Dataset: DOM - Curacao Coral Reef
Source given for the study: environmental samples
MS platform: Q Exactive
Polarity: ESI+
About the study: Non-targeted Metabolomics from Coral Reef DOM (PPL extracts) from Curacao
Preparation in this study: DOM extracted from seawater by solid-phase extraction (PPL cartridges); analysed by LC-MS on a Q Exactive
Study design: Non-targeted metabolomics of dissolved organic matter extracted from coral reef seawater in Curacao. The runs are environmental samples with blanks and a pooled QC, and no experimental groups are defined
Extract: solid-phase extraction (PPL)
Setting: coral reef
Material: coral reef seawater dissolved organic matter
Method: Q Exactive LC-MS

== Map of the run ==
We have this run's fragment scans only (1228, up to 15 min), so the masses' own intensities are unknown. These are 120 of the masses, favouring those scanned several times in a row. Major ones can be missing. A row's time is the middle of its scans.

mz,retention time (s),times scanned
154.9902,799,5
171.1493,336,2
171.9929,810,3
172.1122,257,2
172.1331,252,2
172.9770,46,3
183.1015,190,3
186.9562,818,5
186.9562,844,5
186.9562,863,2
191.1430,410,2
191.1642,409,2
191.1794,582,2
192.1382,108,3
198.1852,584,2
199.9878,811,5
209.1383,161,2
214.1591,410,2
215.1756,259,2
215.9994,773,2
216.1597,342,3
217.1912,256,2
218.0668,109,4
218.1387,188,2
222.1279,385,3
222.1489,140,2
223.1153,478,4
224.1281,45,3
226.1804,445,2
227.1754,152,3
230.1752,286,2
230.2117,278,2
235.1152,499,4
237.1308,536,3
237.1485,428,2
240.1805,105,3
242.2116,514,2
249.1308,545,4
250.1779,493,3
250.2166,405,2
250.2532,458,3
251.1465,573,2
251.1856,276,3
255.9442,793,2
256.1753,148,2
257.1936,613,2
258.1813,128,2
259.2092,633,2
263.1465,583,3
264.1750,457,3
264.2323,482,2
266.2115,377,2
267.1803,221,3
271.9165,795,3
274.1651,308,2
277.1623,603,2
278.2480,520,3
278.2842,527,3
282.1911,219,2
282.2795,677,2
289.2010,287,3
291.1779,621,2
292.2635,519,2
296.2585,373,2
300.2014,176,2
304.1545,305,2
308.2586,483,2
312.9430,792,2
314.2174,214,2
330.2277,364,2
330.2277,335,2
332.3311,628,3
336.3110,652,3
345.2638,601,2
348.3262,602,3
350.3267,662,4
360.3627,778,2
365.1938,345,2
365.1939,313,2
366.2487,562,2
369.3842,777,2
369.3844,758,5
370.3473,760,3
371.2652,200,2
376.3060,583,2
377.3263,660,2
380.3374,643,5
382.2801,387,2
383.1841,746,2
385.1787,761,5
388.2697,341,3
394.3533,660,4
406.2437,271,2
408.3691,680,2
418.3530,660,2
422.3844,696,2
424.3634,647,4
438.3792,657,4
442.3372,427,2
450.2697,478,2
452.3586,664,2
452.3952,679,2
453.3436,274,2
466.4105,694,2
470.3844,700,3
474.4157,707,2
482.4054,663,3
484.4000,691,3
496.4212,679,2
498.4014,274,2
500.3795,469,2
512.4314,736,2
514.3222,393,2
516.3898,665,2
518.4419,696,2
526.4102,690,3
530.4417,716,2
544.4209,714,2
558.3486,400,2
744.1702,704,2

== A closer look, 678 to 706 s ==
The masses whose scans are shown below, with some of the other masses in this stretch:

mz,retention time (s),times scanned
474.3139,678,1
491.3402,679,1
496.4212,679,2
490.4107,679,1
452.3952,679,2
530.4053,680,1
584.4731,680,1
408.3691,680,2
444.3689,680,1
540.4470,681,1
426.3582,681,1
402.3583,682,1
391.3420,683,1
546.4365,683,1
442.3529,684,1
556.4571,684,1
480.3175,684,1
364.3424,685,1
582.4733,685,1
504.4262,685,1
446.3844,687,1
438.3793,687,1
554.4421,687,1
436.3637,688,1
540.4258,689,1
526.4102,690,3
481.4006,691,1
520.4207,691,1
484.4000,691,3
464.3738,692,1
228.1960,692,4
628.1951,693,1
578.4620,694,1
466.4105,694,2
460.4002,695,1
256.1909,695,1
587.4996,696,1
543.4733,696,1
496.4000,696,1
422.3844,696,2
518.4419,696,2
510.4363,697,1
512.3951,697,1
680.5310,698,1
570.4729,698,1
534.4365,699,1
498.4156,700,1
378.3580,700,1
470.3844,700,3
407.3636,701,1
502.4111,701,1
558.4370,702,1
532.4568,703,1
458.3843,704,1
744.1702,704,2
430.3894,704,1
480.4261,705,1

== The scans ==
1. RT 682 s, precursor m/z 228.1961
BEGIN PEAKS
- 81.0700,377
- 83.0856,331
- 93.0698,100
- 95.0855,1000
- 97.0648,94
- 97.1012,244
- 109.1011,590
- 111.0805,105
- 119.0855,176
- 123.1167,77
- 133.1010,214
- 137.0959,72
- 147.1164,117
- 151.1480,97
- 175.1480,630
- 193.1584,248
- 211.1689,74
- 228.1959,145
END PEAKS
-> Composition C13H26NO2+; not identified further. Class: Fatty Acyls.
Peaks:
- 81.0700: C6H9+
- 83.0856: C6H11+
- 93.0698: C7H9+
- 95.0855: C7H11+
- 97.0648: C6H9O+
- 97.1012: C7H13+
- 109.1011: C8H13+
- 111.0805: C7H11O+
- 119.0855: C9H11+
- 123.1167: C9H15+
- 133.1010: C10H13+
- 147.1164: C11H15+
- 151.1480: C11H19+ (loss of C2H7NO2)
- 175.1480: C13H19+ (loss of 2 H2O + NH3)
- 193.1584: C13H21O+ (loss of H2O + NH3)
- 211.1689: C13H23O2+ (loss of NH3)
- 228.1959: C13H26NO2+ (precursor)

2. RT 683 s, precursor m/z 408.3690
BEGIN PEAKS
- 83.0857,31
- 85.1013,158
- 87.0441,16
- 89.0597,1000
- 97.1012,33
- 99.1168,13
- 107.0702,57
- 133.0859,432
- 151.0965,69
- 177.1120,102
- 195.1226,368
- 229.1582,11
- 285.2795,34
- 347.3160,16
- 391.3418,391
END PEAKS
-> [M+NH4]+ of C22H46O5; a weak lead is 2-[2-[2-(2-tetradecoxyethoxy)ethoxy]ethoxy]ethanol, CCCCCCCCCCCCCCOCCOCCOCCOCCO or something close to it. Class: Organooxygen compounds.
Peaks:
- 85.1013: C6H13+
- 107.0702: C4H11O3+
- 151.0965: C6H15O4+
- 195.1226: C8H19O5+
- 391.3418: C22H47O5+ (loss of NH3)

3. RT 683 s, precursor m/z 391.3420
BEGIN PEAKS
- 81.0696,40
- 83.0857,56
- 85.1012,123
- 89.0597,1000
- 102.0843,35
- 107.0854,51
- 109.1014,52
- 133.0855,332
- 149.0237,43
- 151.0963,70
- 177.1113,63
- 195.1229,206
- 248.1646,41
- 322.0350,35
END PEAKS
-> Comes out with scan 2, and together they fit one molecule, C22H46O5, as [M+NH4]+ there and [M+H]+ here. That would make the ion C22H47O5+.
Peaks:
- 81.0696: C6H9+
- 83.0857: C6H11+
- 85.1012: C6H13+
- 107.0854: C8H11+
- 109.1014: C8H13+
- 151.0963: C6H15O4+
- 195.1229: C8H19O5+

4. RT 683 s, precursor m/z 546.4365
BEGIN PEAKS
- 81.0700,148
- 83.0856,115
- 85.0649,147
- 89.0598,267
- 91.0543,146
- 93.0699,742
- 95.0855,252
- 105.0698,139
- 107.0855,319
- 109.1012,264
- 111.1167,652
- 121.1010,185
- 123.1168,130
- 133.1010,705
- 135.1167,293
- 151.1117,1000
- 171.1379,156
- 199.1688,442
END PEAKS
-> Best ion formula, uncertain: C30H60NO7+.
Peaks:
- 81.0700: C6H9+
- 83.0856: C6H11+
- 85.0649: C5H9O+
- 91.0543: C7H7+
- 93.0699: C7H9+
- 95.0855: C7H11+
- 105.0698: C8H9+
- 107.0855: C8H11+
- 109.1012: C8H13+
- 111.1167: C8H15+
- 121.1010: C9H13+
- 123.1168: C9H15+
- 133.1010: C10H13+
- 135.1167: C10H15+
- 151.1117: C10H15O+
- 171.1379: C10H19O2+
- 199.1688: C12H23O2+

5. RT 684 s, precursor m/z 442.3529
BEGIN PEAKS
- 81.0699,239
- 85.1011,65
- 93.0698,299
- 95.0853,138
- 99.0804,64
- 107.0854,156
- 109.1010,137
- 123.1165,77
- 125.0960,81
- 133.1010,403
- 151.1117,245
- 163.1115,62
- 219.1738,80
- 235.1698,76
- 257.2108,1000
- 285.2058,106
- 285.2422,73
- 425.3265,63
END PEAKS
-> Composition C25H48NO5+; not identified further.
Peaks:
- 81.0699: C6H9+
- 85.1011: C6H13+
- 93.0698: C7H9+
- 95.0853: C7H11+
- 99.0804: C6H11O+
- 107.0854: C8H11+
- 109.1010: C8H13+
- 123.1165: C9H15+
- 125.0960: C8H13O+
- 133.1010: C10H13+
- 151.1117: C10H15O+
- 163.1115: C11H15O+
- 219.1738: C15H23O+
- 235.1698: C15H23O2+
- 257.2108: C15H29O3+
- 285.2058: C16H29O4+
- 285.2422: C17H33O3+
- 425.3265: C25H45O5+ (loss of NH3)

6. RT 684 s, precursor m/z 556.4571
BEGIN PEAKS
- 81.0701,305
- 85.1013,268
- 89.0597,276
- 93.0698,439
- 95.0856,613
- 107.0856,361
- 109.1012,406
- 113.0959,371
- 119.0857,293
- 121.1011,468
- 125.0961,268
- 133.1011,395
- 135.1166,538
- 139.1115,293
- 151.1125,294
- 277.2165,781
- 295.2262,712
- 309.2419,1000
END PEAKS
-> Best ion formula, uncertain: C32H62NO6+.
Peaks:
- 81.0701: C6H9+
- 85.1013: C6H13+
- 93.0698: C7H9+
- 95.0856: C7H11+
- 107.0856: C8H11+
- 109.1012: C8H13+
- 113.0959: C7H13O+
- 119.0857: C9H11+
- 121.1011: C9H13+
- 125.0961: C8H13O+
- 133.1011: C10H13+
- 135.1166: C10H15+
- 139.1115: C9H15O+
- 151.1125: C10H15O+
- 277.2165: C18H29O2+
- 295.2262: C18H31O3+
- 309.2419: C19H33O3+

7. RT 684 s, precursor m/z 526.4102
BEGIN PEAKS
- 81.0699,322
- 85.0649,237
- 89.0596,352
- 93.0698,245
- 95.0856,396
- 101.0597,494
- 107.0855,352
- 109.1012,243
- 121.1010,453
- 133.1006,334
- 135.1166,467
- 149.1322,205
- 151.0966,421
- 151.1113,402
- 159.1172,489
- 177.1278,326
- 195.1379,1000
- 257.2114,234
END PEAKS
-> Best ion formula, uncertain: C30H56NO6+.
Peaks:
- 81.0699: C6H9+
- 85.0649: C5H9O+
- 93.0698: C7H9+
- 95.0856: C7H11+
- 101.0597: C5H9O2+
- 107.0855: C8H11+
- 109.1012: C8H13+
- 121.1010: C9H13+
- 133.1006: C10H13+
- 135.1166: C10H15+
- 149.1322: C11H17+
- 151.0966: C6H15O4+
- 151.1113: C10H15O+
- 159.1172: C12H15+
- 177.1278: C12H17O+
- 195.1379: C12H19O2+
- 257.2114: C15H29O3+

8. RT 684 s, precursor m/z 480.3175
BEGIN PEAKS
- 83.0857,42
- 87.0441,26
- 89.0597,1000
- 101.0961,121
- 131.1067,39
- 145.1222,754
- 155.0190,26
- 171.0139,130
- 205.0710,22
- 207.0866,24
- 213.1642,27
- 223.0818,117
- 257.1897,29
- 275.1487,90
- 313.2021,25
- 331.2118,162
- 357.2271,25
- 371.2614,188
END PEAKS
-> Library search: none. Candidate ion formulas, none certain: C23H46NO9+, score 0.85. The first would be C23H42O9 as [M+NH4]+. Assuming C23H46NO9+: fragment formulas: 331.2118 C17H31O6+, 275.1487 C13H23O6+, 223.0818 C8H15O7+, 145.1222 C8H17O2+, 101.0961 C6H13O+, 89.0597 C4H9O2+, 83.0857 C6H11+.

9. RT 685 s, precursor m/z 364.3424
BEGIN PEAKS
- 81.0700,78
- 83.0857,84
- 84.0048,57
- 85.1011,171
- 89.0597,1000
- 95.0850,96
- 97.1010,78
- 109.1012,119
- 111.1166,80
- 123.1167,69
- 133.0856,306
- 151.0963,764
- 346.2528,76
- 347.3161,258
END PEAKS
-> [M+NH4]+ of C20H42O4; a weak lead is 2-[2-(2-tetradecoxyethoxy)ethoxy]ethanol, CCCCCCCCCCCCCCOCCOCCOCCO or something close to it. Class: Organooxygen compounds.
Peaks:
- 81.0700: C6H9+
- 83.0857: C6H11+
- 85.1011: C6H13+
- 95.0850: C7H11+
- 97.1010: C7H13+
- 109.1012: C8H13+
- 111.1166: C8H15+
- 123.1167: C9H15+
- 151.0963: C6H15O4+
- 347.3161: C20H43O4+ (loss of NH3)

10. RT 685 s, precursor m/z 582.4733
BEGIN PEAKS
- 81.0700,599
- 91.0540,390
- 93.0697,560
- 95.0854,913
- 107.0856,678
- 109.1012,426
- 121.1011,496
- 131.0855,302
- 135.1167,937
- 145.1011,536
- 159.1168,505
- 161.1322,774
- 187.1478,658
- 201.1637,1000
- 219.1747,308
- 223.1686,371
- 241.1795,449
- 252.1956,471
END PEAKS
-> Best ion formula, uncertain: C34H64NO6+.
Peaks:
- 81.0700: C6H9+
- 91.0540: C7H7+
- 93.0697: C7H9+
- 95.0854: C7H11+
- 107.0856: C8H11+
- 109.1012: C8H13+
- 121.1011: C9H13+
- 131.0855: C10H11+
- 135.1167: C10H15+
- 145.1011: C11H13+
- 159.1168: C12H15+
- 161.1322: C12H17+
- 187.1478: C14H19+
- 201.1637: C15H21+
- 219.1747: C15H23O+
- 223.1686: C14H23O2+
- 241.1795: C14H25O3+
- 252.1956: C15H26NO2+

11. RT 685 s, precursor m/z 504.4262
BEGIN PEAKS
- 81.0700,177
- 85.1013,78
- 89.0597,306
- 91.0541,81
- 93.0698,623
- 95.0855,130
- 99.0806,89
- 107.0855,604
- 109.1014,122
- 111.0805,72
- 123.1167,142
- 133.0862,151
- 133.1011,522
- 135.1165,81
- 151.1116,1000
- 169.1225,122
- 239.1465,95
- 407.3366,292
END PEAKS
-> Best ion formula, uncertain: C28H58NO6+. This ion alone may not settle the call.
Peaks:
- 81.0700: C6H9+
- 85.1013: C6H13+
- 91.0541: C7H7+
- 93.0698: C7H9+
- 95.0855: C7H11+
- 99.0806: C6H11O+
- 107.0855: C8H11+
- 109.1014: C8H13+
- 111.0805: C7H11O+
- 123.1167: C9H15+
- 133.1011: C10H13+
- 135.1165: C10H15+
- 151.1116: C10H15O+
- 169.1225: C10H17O2+
- 407.3366: C22H47O6+ (loss of C6H11N)

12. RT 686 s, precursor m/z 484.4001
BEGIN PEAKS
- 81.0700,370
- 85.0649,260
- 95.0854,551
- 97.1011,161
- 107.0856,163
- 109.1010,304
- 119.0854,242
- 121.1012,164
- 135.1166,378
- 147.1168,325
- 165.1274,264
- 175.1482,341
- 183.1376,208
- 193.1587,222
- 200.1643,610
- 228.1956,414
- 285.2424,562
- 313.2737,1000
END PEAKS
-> Best ion formula, uncertain: C28H54NO5+.
Peaks:
- 81.0700: C6H9+
- 85.0649: C5H9O+
- 95.0854: C7H11+
- 97.1011: C7H13+
- 107.0856: C8H11+
- 109.1010: C8H13+
- 119.0854: C9H11+
- 121.1012: C9H13+
- 135.1166: C10H15+
- 147.1168: C11H15+
- 165.1274: C11H17O+
- 175.1482: C13H19+
- 183.1376: C11H19O2+
- 193.1587: C13H21O+
- 200.1643: C11H22NO2+
- 228.1956: C13H26NO2+
- 285.2424: C17H33O3+
- 313.2737: C19H37O3+

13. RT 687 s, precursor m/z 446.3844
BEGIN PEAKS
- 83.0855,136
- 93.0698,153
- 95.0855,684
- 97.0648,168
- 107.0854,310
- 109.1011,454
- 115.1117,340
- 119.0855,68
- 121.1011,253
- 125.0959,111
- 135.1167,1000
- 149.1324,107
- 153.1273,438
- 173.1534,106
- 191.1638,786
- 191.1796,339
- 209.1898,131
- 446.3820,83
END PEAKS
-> Best ion formula, uncertain: C25H52NO5+.
Peaks:
- 83.0855: C6H11+
- 93.0698: C7H9+
- 95.0855: C7H11+
- 97.0648: C6H9O+
- 107.0854: C8H11+
- 109.1011: C8H13+
- 115.1117: C7H15O+
- 119.0855: C9H11+
- 121.1011: C9H13+
- 125.0959: C8H13O+
- 135.1167: C10H15+
- 149.1324: C11H17+
- 153.1273: C10H17O+
- 173.1534: C10H21O2+
- 191.1638: C10H23O3+
- 191.1796: C14H23+
- 209.1898: C14H25O+
- 446.3820: C25H52NO5+ (precursor)

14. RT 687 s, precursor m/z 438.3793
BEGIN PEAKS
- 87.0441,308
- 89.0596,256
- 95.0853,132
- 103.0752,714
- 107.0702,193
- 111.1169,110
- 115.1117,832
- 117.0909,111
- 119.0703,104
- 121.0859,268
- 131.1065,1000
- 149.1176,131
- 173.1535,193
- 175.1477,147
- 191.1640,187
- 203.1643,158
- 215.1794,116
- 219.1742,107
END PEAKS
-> Best ion formula, uncertain: C23H52NO6+. This ion alone may not settle the call.
Peaks:
- 87.0441: C4H7O2+
- 95.0853: C7H11+
- 103.0752: C5H11O2+
- 107.0702: C4H11O3+
- 111.1169: C8H15+
- 115.1117: C7H15O+
- 117.0909: C6H13O2+
- 119.0703: C5H11O3+
- 121.0859: C5H13O3+
- 131.1065: C7H15O2+
- 149.1176: C7H17O3+
- 173.1535: C10H21O2+
- 175.1477: C13H19+
- 191.1640: C10H23O3+
- 203.1643: C11H23O3+
- 215.1794: C16H23+
- 219.1742: C15H23O+

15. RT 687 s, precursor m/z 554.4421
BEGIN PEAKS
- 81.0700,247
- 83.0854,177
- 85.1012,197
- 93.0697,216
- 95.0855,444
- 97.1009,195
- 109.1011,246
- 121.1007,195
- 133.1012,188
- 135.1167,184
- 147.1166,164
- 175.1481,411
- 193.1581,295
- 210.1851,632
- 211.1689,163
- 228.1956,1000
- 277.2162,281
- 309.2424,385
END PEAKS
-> Precursor ion composition C32H60NO6+; no structure assigned.
Peaks:
- 81.0700: C6H9+
- 83.0854: C6H11+
- 85.1012: C6H13+
- 93.0697: C7H9+
- 95.0855: C7H11+
- 97.1009: C7H13+
- 109.1011: C8H13+
- 121.1007: C9H13+
- 133.1012: C10H13+
- 135.1167: C10H15+
- 147.1166: C11H15+
- 175.1481: C13H19+
- 193.1581: C13H21O+
- 210.1851: C13H24NO+
- 211.1689: C13H23O2+
- 228.1956: C13H26NO2+
- 277.2162: C18H29O2+
- 309.2424: C19H33O3+

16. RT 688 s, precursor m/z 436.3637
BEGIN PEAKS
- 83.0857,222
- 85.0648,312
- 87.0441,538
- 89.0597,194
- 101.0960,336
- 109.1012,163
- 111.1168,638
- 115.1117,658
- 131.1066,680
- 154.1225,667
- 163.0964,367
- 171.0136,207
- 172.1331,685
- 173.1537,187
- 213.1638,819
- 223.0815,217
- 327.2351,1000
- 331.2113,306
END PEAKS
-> Best ion formula, uncertain: C23H50NO6+. This scan alone may not settle the call.
Peaks:
- 83.0857: C6H11+
- 85.0648: C5H9O+
- 87.0441: C4H7O2+
- 101.0960: C6H13O+
- 109.1012: C8H13+
- 111.1168: C8H15+
- 115.1117: C7H15O+
- 131.1066: C7H15O2+
- 154.1225: C9H16NO+
- 163.0964: C7H15O4+
- 172.1331: C9H18NO2+
- 173.1537: C10H21O2+
- 213.1638: C16H21+

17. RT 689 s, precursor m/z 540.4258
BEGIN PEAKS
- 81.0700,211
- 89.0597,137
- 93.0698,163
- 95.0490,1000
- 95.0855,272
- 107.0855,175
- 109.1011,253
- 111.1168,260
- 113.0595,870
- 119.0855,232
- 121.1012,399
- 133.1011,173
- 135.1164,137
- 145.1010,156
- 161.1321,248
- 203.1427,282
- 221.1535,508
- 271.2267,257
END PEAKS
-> Best ion formula, uncertain: C31H58NO6+.
Peaks:
- 81.0700: C6H9+
- 93.0698: C7H9+
- 95.0490: C6H7O+
- 95.0855: C7H11+
- 107.0855: C8H11+
- 109.1011: C8H13+
- 111.1168: C8H15+
- 113.0595: C6H9O2+
- 119.0855: C9H11+
- 121.1012: C9H13+
- 133.1011: C10H13+
- 135.1164: C10H15+
- 145.1010: C11H13+
- 161.1321: C12H17+
- 203.1427: C14H19O+
- 221.1535: C14H21O2+
- 271.2267: C16H31O3+

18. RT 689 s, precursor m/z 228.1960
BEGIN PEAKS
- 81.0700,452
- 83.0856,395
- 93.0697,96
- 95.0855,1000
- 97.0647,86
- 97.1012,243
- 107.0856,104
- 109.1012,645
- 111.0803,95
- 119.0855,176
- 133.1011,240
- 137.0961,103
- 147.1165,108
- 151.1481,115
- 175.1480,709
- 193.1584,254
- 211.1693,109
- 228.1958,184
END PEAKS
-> Composition C13H26NO2+; not identified further. Class: Fatty Acyls.
Peaks:
- 81.0700: C6H9+
- 83.0856: C6H11+
- 93.0697: C7H9+
- 95.0855: C7H11+
- 97.0647: C6H9O+
- 97.1012: C7H13+
- 107.0856: C8H11+
- 109.1012: C8H13+
- 111.0803: C7H11O+
- 119.0855: C9H11+
- 133.1011: C10H13+
- 147.1165: C11H15+
- 151.1481: C11H19+ (loss of C2H7NO2)
- 175.1480: C13H19+ (loss of 2 H2O + NH3)
- 193.1584: C13H21O+ (loss of H2O + NH3)
- 211.1693: C13H23O2+ (loss of NH3)
- 228.1958: C13H26NO2+ (precursor)

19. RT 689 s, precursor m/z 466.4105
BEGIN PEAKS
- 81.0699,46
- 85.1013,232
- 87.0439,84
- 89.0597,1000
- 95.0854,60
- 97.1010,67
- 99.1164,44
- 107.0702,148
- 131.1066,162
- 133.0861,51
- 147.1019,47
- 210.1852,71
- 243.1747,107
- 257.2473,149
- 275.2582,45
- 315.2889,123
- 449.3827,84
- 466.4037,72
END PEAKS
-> Likely formula C25H52O6 ([M+NH4]+, ion C25H56NO6+). Class: Organooxygen compounds.
Ranked candidates for C25H52O6 [M+NH4]+:
- CCCCCCCCCCCCOCCOCCOCC(C)OCC(C)OCC(C)O (in silico) 0.11
- CCCCCCCCCCCCOCC(C)OCC(C)OCC(C)OCCOCCO 0.06
- none of these 0.83
Peaks:
- 81.0699: C6H9+
- 85.1013: C6H13+
- 87.0439: C4H7O2+
- 95.0854: C7H11+
- 97.1010: C7H13+
- 99.1164: C7H15+
- 107.0702: C4H11O3+
- 131.1066: C7H15O2+
- 147.1019: C7H15O3+
- 210.1852: C13H24NO+
- 275.2582: C16H35O3+
- 449.3827: C25H53O6+ (loss of NH3)

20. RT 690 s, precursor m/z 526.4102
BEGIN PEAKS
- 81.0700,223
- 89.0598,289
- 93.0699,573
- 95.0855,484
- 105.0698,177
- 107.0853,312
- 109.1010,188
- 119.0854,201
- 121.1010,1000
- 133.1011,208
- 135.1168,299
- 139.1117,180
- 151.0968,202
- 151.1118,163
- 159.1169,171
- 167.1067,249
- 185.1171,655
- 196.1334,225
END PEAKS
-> Best ion formula, uncertain: C30H56NO6+.
Peaks:
- 81.0700: C6H9+
- 93.0699: C7H9+
- 95.0855: C7H11+
- 105.0698: C8H9+
- 107.0853: C8H11+
- 109.1010: C8H13+
- 119.0854: C9H11+
- 121.1010: C9H13+
- 133.1011: C10H13+
- 135.1168: C10H15+
- 139.1117: C9H15O+
- 151.0968: C6H15O4+
- 151.1118: C10H15O+
- 159.1169: C12H15+
- 167.1067: C10H15O2+
- 185.1171: C10H17O3+
- 196.1334: C11H18NO2+

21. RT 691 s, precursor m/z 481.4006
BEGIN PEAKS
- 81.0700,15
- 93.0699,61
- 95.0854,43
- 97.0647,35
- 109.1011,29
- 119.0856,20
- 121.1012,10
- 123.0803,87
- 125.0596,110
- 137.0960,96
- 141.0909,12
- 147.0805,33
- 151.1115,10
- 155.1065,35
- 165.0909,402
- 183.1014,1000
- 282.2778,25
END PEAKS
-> Best ion formula, uncertain: C28H53N2O4+. This ion alone may not settle the call.
Peaks:
- 93.0699: C7H9+
- 95.0854: C7H11+
- 123.0803: C8H11O+
- 125.0596: C7H9O2+
- 137.0960: C9H13O+
- 165.0909: C10H13O2+
- 183.1014: C10H15O3+

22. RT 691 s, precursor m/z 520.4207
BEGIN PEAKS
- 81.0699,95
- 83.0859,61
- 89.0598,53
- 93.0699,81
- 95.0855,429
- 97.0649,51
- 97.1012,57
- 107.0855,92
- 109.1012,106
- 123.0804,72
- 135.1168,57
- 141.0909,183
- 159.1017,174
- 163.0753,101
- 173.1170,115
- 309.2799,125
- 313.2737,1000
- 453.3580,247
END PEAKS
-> Best ion formula, uncertain: C28H58NO7+.
Peaks:
- 81.0699: C6H9+
- 83.0859: C6H11+
- 93.0699: C7H9+
- 95.0855: C7H11+
- 97.0649: C6H9O+
- 97.1012: C7H13+
- 107.0855: C8H11+
- 109.1012: C8H13+
- 123.0804: C8H11O+
- 135.1168: C10H15+
- 141.0909: C8H13O2+
- 159.1017: C8H15O3+
- 163.0753: C10H11O2+
- 173.1170: C9H17O3+
- 313.2737: C19H37O3+
- 453.3580: C27H49O5+

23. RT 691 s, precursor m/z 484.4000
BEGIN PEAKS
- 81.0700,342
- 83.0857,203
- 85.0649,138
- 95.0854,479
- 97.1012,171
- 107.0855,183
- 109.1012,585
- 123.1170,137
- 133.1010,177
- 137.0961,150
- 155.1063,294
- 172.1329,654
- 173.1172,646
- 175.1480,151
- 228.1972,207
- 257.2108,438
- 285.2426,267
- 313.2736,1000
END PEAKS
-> Best ion formula, uncertain: C28H54NO5+.
Peaks:
- 81.0700: C6H9+
- 83.0857: C6H11+
- 85.0649: C5H9O+
- 95.0854: C7H11+
- 97.1012: C7H13+
- 107.0855: C8H11+
- 109.1012: C8H13+
- 123.1170: C9H15+
- 133.1010: C10H13+
- 137.0961: C9H13O+
- 155.1063: C9H15O2+
- 172.1329: C9H18NO2+
- 173.1172: C9H17O3+
- 175.1480: C13H19+
- 257.2108: C15H29O3+
- 285.2426: C17H33O3+
- 313.2736: C19H37O3+

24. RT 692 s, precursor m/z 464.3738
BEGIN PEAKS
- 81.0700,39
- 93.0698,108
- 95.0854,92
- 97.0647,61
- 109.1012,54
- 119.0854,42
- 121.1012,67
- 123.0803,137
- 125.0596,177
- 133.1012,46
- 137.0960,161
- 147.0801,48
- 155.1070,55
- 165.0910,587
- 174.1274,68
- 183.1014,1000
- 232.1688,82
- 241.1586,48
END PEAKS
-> Composition C28H50NO4+; not identified further.
Peaks:
- 93.0698: C7H9+
- 95.0854: C7H11+
- 97.0647: C6H9O+
- 109.1012: C8H13+
- 119.0854: C9H11+
- 121.1012: C9H13+
- 123.0803: C8H11O+
- 125.0596: C7H9O2+
- 133.1012: C10H13+
- 137.0960: C9H13O+
- 147.0801: C10H11O+
- 155.1070: C9H15O2+
- 165.0910: C10H13O2+
- 174.1274: C12H16N+
- 183.1014: C10H15O3+
- 232.1688: C15H22NO+
- 241.1586: C17H21O+

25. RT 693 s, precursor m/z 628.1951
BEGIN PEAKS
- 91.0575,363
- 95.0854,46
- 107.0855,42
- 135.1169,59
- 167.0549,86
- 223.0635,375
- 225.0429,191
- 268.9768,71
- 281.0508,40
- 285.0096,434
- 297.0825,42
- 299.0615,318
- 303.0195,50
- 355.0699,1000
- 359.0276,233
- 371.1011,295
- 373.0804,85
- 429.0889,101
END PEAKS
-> Reads as siloxane background ion.

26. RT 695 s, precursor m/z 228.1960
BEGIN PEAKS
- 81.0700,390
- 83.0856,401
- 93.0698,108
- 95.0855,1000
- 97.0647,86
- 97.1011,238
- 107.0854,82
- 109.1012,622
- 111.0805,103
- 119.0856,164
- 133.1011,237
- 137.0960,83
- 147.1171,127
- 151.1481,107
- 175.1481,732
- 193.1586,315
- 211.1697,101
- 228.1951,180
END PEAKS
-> Composition C13H26NO2+; not identified further. Class: Fatty Acyls.
Peaks:
- 81.0700: C6H9+
- 83.0856: C6H11+
- 93.0698: C7H9+
- 95.0855: C7H11+
- 97.0647: C6H9O+
- 97.1011: C7H13+
- 107.0854: C8H11+
- 109.1012: C8H13+
- 111.0805: C7H11O+
- 119.0856: C9H11+
- 133.1011: C10H13+
- 147.1171: C11H15+
- 151.1481: C11H19+ (loss of C2H7NO2)
- 175.1481: C13H19+ (loss of 2 H2O + NH3)
- 193.1586: C13H21O+ (loss of H2O + NH3)
- 211.1697: C13H23O2+ (loss of NH3)
- 228.1951: C13H26NO2+ (precursor)

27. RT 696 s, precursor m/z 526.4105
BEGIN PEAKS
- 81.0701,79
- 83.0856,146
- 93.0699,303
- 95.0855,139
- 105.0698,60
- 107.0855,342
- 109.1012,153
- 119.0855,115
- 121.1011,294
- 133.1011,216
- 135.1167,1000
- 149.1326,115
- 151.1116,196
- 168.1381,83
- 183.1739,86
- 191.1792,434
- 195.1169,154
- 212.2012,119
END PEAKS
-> Composition C30H56NO6+; not identified further.
Peaks:
- 81.0701: C6H9+
- 83.0856: C6H11+
- 93.0699: C7H9+
- 95.0855: C7H11+
- 105.0698: C8H9+
- 107.0855: C8H11+
- 109.1012: C8H13+
- 119.0855: C9H11+
- 121.1011: C9H13+
- 133.1011: C10H13+
- 135.1167: C10H15+
- 149.1326: C11H17+
- 151.1116: C10H15O+
- 168.1381: C10H18NO+
- 183.1739: C12H23O+
- 191.1792: C14H23+
- 195.1169: C15H15+
- 212.2012: C13H26NO+

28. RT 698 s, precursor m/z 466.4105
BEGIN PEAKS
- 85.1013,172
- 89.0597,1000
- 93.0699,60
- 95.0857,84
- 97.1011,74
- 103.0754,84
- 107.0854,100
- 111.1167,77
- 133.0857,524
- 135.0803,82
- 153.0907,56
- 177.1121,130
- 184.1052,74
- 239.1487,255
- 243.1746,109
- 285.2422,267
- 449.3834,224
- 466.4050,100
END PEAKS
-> [M+NH4]+ of C25H52O6; a weak lead is CCCCCCCCCCCCCCCOCCOCCOCCOCCOCCO or something close to it. Class: Organooxygen compounds.
Ranked candidates for C25H52O6 [M+NH4]+:
- CCCCCCCCCCCCCCCOCCOCCOCCOCCOCCO 0.34
- none of these 0.66
Peaks:
- 85.1013: C6H13+
- 93.0699: C7H9+
- 95.0857: C7H11+
- 97.1011: C7H13+
- 103.0754: C5H11O2+
- 107.0854: C8H11+
- 111.1167: C8H15+
- 135.0803: C9H11O+
- 153.0907: C9H13O2+
- 239.1487: C10H23O6+
- 449.3834: C25H53O6+ (loss of NH3)
- 466.4050: C25H56NO6+ (precursor)

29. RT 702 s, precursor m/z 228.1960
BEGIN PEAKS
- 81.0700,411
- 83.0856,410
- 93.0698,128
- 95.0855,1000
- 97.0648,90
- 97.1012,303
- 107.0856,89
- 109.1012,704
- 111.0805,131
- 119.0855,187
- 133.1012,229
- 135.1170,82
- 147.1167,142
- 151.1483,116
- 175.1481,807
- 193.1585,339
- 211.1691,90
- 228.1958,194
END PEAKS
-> Composition C13H26NO2+; not identified further. Class: Fatty Acyls.
Peaks:
- 81.0700: C6H9+
- 83.0856: C6H11+
- 93.0698: C7H9+
- 95.0855: C7H11+
- 97.0648: C6H9O+
- 97.1012: C7H13+
- 107.0856: C8H11+
- 109.1012: C8H13+
- 111.0805: C7H11O+
- 119.0855: C9H11+
- 133.1012: C10H13+
- 135.1170: C10H15+
- 147.1167: C11H15+
- 151.1483: C11H19+ (loss of C2H7NO2)
- 175.1481: C13H19+ (loss of 2 H2O + NH3)
- 193.1585: C13H21O+ (loss of H2O + NH3)
- 211.1691: C13H23O2+ (loss of NH3)
- 228.1958: C13H26NO2+ (precursor)

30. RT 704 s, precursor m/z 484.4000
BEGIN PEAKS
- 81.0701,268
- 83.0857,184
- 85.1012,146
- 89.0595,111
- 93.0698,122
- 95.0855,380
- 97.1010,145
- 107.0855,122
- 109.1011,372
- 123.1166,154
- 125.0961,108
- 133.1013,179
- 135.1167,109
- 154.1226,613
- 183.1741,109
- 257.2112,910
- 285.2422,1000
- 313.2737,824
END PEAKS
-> Best ion formula, uncertain: C28H54NO5+.
Peaks:
- 81.0701: C6H9+
- 83.0857: C6H11+
- 85.1012: C6H13+
- 93.0698: C7H9+
- 95.0855: C7H11+
- 97.1010: C7H13+
- 107.0855: C8H11+
- 109.1011: C8H13+
- 123.1166: C9H15+
- 125.0961: C8H13O+
- 133.1013: C10H13+
- 135.1167: C10H15+
- 154.1226: C9H16NO+
- 183.1741: C12H23O+
- 257.2112: C15H29O3+
- 285.2422: C17H33O3+
- 313.2737: C19H37O3+

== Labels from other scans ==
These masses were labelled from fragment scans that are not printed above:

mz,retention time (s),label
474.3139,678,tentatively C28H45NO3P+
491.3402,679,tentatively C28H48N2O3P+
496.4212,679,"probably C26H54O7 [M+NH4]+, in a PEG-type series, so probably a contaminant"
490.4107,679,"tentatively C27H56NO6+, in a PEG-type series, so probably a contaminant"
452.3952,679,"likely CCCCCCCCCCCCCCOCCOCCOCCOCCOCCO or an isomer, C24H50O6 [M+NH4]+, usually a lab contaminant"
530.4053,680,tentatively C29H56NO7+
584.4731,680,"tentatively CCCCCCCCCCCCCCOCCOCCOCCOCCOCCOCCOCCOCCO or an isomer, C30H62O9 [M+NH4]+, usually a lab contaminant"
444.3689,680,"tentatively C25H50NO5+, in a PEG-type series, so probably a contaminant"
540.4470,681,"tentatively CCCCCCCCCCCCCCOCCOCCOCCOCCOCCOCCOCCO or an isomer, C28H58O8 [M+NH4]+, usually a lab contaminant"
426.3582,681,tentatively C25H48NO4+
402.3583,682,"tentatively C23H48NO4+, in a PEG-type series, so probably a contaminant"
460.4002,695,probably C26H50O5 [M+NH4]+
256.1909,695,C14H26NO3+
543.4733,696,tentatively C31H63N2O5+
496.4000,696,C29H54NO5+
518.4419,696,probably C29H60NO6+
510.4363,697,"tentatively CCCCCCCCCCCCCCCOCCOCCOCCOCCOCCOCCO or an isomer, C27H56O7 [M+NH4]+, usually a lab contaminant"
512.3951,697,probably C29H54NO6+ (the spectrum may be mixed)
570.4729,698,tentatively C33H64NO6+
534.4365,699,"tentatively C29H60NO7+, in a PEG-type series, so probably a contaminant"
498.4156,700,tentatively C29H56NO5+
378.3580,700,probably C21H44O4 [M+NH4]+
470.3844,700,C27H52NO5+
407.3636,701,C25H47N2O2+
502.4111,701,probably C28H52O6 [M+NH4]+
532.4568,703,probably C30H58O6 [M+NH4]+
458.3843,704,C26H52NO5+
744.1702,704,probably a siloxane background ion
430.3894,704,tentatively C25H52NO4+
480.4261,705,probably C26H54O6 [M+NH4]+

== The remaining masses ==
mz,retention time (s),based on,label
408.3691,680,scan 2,"tentatively 2-[2-[2-(2-tetradecoxyethoxy)ethoxy]ethoxy]ethanol or an isomer, C22H46O5 [M+NH4]+, usually a lab contaminant"
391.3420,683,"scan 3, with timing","probably [M+H]+ of the molecule that gives 408.3691 (C22H46O5), usually a lab contaminant"
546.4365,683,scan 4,tentatively C30H60NO7+
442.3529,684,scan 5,C25H48NO5+
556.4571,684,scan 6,tentatively C32H62NO6+
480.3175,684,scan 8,unassigned
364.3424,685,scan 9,"tentatively 2-[2-(2-tetradecoxyethoxy)ethoxy]ethanol or an isomer, C20H42O4 [M+NH4]+, usually a lab contaminant"
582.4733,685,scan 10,tentatively C34H64NO6+
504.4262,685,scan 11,tentatively C28H58NO6+
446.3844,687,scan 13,"tentatively C25H52NO5+, in a PEG-type series, so probably a contaminant"
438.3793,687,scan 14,"tentatively C23H52NO6+, in a PEG-type series, so probably a contaminant"
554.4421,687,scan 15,C32H60NO6+
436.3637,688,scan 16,tentatively C23H50NO6+
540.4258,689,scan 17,tentatively C31H58NO6+
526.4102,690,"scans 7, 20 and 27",tentatively C30H56NO6+
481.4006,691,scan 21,tentatively C28H53N2O4+
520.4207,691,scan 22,tentatively C28H58NO7+
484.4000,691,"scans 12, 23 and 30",tentatively C28H54NO5+
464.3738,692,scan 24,C28H50NO4+
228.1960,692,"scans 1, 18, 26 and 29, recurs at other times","C13H26NO2+ (perhaps background, or a peak's tail)"
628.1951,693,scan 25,probably a siloxane background ion
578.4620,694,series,"likely an ethoxylated polymer, one of a series 44.026 Da apart in neutral mass"
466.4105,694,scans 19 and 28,"tentatively CCCCCCCCCCCCCCCOCCOCCOCCOCCOCCO or an isomer, C25H52O6 [M+NH4]+, usually a lab contaminant"
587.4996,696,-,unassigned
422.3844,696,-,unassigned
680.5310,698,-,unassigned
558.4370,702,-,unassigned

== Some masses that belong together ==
- At 680 s, 2 masses probably come from one molecule, tentatively 2-[2-[2-(2-tetradecoxyethoxy)ethoxy]ethoxy]ethanol or an isomer (C22H46O5), usually a lab contaminant: 408.3691 [M+NH4]+ and 391.3420 [M+H]+.